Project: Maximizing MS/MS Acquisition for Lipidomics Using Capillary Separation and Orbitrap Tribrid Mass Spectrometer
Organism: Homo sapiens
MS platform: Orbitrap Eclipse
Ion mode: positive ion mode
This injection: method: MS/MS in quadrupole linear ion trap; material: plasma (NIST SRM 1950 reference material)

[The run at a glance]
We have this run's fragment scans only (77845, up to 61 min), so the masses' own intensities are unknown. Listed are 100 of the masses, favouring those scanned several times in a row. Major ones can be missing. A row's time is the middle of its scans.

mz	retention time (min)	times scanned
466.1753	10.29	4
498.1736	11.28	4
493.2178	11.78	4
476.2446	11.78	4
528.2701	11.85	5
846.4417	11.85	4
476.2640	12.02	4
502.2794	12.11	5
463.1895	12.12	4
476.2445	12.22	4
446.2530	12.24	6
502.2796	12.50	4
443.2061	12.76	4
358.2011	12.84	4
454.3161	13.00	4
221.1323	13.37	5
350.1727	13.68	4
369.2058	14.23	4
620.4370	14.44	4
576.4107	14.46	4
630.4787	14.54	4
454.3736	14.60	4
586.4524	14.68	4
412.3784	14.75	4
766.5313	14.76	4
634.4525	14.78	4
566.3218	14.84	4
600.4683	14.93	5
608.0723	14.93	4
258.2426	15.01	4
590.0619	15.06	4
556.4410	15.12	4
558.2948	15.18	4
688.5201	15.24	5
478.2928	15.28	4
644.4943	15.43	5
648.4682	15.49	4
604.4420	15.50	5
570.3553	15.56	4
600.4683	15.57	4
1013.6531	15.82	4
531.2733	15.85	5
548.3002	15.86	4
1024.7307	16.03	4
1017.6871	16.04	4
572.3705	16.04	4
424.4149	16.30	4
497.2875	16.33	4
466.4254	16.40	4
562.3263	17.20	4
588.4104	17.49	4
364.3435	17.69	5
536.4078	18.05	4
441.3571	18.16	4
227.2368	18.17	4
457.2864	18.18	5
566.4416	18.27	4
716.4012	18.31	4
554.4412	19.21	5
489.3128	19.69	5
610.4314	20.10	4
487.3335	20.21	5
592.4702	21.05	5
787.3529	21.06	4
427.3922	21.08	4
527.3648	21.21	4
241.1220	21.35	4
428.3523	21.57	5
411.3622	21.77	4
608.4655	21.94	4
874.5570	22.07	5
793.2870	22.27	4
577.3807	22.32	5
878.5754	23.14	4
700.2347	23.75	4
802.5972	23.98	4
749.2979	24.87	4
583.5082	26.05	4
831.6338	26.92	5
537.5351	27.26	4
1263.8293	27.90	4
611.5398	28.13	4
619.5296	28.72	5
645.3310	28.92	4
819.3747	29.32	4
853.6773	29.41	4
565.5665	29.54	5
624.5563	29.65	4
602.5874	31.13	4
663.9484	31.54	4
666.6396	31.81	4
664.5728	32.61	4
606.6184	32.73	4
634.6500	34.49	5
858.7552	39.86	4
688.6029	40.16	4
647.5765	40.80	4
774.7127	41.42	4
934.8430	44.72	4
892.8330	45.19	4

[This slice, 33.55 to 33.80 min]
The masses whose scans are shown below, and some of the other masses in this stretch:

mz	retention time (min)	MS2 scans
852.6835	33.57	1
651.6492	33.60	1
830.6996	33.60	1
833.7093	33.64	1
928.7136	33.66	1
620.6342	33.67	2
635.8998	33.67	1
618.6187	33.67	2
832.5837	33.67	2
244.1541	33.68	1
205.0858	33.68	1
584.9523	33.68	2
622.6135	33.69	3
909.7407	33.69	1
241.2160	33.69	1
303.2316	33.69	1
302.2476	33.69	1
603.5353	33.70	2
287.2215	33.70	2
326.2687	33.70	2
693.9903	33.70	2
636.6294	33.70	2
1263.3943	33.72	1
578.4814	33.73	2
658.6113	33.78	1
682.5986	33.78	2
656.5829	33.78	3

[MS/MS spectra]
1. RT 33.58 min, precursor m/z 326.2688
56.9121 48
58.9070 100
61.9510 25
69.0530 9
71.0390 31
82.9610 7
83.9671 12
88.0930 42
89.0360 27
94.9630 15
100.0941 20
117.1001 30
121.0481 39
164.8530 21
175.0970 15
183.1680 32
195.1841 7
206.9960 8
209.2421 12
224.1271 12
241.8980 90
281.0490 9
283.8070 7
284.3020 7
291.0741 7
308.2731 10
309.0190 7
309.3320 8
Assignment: Tentative composition C19H36NO3+. Much of the strong signal is not assigned to this ion.

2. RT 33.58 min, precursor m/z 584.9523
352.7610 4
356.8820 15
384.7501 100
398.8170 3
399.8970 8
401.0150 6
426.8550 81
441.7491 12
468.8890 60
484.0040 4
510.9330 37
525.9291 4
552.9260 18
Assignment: Likely inorganic or metal-containing ion. Confidence 0.65.

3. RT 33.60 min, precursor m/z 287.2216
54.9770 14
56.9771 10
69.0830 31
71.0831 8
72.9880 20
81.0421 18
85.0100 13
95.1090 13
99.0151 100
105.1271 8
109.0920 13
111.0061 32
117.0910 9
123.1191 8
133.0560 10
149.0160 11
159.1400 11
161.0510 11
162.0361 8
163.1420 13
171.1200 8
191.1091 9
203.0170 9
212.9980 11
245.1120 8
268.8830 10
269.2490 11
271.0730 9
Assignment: Tentative composition C16H31O4+. Much of the strong signal is not assigned to this ion.

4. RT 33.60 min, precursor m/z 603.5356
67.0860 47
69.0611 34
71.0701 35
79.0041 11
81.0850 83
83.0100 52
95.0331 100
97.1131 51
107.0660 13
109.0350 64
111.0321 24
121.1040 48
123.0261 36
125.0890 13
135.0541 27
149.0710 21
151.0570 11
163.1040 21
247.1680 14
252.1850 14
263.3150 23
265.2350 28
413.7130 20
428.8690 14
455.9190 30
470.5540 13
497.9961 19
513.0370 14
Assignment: Tentative composition C39H71O4+.

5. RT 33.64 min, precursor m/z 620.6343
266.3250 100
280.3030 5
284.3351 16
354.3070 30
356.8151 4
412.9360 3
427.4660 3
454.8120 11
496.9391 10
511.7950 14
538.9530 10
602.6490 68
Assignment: Composition C41H82NO2+; not identified further. A better scan would help confirm this. Much of the strong signal is not assigned to this ion.

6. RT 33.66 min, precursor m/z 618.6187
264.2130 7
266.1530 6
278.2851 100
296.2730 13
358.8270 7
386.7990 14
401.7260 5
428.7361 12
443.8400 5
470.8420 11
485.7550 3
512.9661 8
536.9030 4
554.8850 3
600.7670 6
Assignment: Tentative composition C41H80NO2+.

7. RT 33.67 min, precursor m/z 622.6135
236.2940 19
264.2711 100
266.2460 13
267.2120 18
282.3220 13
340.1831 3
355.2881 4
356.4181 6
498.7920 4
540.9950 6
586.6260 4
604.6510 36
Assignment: Tentative composition C40H80NO3+.

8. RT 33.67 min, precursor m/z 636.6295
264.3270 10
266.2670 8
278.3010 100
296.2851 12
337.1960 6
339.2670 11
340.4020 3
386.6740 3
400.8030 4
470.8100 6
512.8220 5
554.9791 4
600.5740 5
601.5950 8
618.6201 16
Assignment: Tentative composition C41H82NO3+. Much of the strong signal is not assigned to this ion.

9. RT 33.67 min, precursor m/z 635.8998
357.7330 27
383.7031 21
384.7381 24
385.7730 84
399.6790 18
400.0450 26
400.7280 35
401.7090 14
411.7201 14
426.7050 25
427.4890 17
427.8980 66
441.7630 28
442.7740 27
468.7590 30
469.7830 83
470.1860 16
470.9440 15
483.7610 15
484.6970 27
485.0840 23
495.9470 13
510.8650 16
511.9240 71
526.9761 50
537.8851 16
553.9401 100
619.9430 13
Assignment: Likely inorganic or metal-containing ion. Confidence 0.65.

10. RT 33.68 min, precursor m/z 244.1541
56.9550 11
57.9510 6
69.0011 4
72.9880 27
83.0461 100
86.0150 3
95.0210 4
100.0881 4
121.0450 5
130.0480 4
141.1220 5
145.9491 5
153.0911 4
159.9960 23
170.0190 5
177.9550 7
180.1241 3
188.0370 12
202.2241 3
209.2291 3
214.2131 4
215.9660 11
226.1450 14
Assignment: Tentative composition C12H22NO4+. Much of the strong signal is not assigned to this ion.

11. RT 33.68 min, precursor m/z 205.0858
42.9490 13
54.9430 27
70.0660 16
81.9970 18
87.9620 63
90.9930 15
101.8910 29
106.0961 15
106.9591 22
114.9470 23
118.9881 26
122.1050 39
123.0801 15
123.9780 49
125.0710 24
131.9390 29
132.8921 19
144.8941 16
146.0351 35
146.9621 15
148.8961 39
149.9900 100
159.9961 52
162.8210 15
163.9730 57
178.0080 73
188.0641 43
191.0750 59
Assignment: Not annotated.

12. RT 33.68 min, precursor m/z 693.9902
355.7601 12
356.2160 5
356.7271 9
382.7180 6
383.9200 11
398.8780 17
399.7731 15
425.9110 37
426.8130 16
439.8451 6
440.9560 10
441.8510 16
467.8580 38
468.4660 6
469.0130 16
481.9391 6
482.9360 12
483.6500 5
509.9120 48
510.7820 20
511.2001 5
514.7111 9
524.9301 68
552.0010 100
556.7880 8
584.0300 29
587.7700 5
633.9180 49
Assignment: Likely inorganic or metal-containing ion. Confidence 0.65.

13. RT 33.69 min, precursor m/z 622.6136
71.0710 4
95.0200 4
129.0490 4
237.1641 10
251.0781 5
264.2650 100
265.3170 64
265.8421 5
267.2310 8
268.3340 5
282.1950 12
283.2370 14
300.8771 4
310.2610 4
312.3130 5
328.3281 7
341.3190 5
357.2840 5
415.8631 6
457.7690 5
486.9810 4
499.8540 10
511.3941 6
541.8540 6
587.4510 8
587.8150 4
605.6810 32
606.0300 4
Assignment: Tentative composition C40H80NO3+. Much of the strong signal is not assigned to this ion.

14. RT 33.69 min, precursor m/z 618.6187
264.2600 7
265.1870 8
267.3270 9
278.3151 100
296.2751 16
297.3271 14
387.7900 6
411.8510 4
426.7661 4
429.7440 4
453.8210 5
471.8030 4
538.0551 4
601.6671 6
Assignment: Tentative composition C41H80NO2+. A better scan would help confirm this. Much of the strong signal is not assigned to this ion.

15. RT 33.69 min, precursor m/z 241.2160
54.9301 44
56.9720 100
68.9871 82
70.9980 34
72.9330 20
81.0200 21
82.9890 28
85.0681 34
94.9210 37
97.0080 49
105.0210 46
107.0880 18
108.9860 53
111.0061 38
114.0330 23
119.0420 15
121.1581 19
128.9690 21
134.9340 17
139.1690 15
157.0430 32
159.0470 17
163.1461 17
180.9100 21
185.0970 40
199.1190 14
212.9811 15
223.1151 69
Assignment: Unknown.

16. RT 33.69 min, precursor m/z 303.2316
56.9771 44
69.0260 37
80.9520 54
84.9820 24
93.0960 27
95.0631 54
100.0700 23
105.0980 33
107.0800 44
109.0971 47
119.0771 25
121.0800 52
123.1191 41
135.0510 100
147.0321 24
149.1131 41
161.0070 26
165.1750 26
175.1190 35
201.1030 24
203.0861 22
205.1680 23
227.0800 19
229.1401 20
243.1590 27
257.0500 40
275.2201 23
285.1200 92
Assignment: Tentative composition C20H31O2+. Much of the strong signal is not assigned to this ion.

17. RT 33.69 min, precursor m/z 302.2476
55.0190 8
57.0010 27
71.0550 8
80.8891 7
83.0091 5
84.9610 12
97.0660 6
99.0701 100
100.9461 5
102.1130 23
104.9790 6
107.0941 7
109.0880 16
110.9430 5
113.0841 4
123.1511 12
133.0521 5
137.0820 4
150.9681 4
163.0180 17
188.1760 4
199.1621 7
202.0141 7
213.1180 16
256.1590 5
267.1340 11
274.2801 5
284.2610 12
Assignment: Tentative composition C20H32NO+. Much of the strong signal is not assigned to this ion.

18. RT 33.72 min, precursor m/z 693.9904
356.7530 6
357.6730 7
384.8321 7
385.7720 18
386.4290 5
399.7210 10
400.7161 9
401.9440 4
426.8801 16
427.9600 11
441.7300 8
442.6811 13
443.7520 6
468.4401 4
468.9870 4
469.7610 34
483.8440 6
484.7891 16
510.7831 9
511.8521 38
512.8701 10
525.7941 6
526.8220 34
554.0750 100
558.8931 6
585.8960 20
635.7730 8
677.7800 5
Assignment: Likely inorganic or metal-containing ion. Confidence 0.65.

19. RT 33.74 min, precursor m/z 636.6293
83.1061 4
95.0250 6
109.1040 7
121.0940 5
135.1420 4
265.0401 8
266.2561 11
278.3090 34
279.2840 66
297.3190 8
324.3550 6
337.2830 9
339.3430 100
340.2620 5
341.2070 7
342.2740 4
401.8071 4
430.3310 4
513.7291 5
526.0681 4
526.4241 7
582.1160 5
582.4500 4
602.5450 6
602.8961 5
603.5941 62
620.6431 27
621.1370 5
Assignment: Composition C41H82NO3+; not identified further. A better scan would help confirm this. Much of the strong signal is not assigned to this ion.

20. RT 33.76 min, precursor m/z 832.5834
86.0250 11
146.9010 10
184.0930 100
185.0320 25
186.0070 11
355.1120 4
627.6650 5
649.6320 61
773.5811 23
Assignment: Composition C48H83NO8P+; not identified further. A better scan would help confirm this.

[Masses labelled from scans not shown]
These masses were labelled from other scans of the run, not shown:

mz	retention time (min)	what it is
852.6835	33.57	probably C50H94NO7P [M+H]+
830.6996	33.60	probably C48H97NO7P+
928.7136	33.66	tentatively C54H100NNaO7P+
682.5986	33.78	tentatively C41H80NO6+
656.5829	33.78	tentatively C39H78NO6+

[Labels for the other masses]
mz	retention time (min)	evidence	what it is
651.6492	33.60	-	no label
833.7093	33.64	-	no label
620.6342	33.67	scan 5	probably C41H82NO2+ (the spectrum may be mixed)
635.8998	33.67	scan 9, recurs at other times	probably an inorganic or metal-containing ion (perhaps background, or a peak's tail)
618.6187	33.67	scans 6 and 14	tentatively C41H80NO2+
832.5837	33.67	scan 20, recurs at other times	probably C48H83NO8P+ (perhaps background, or a peak's tail)
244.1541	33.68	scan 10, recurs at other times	tentatively C12H22NO4+ (the spectrum may be mixed) (perhaps background, or a peak's tail)
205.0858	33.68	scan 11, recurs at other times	no label (perhaps background, or a peak's tail)
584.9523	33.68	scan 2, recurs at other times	probably an inorganic or metal-containing ion (perhaps background, or a peak's tail)
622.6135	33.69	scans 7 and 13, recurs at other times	tentatively C40H80NO3+ (perhaps background, or a peak's tail)
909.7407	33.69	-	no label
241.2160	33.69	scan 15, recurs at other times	no label (perhaps background, or a peak's tail)
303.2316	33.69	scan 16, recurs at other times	tentatively C20H31O2+ (the spectrum may be mixed) (perhaps background, or a peak's tail)
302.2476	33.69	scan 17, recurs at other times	tentatively C20H32NO+ (the spectrum may be mixed) (perhaps background, or a peak's tail)
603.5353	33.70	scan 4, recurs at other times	tentatively C39H71O4+ (perhaps background, or a peak's tail)
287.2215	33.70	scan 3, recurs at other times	tentatively C16H31O4+ (the spectrum may be mixed) (perhaps background, or a peak's tail)
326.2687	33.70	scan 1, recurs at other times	tentatively C19H36NO3+ (the spectrum may be mixed) (perhaps background, or a peak's tail)
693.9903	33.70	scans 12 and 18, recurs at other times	probably an inorganic or metal-containing ion (perhaps background, or a peak's tail)
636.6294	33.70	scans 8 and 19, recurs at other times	tentatively C41H82NO3+ (the spectrum may be mixed) (perhaps background, or a peak's tail)
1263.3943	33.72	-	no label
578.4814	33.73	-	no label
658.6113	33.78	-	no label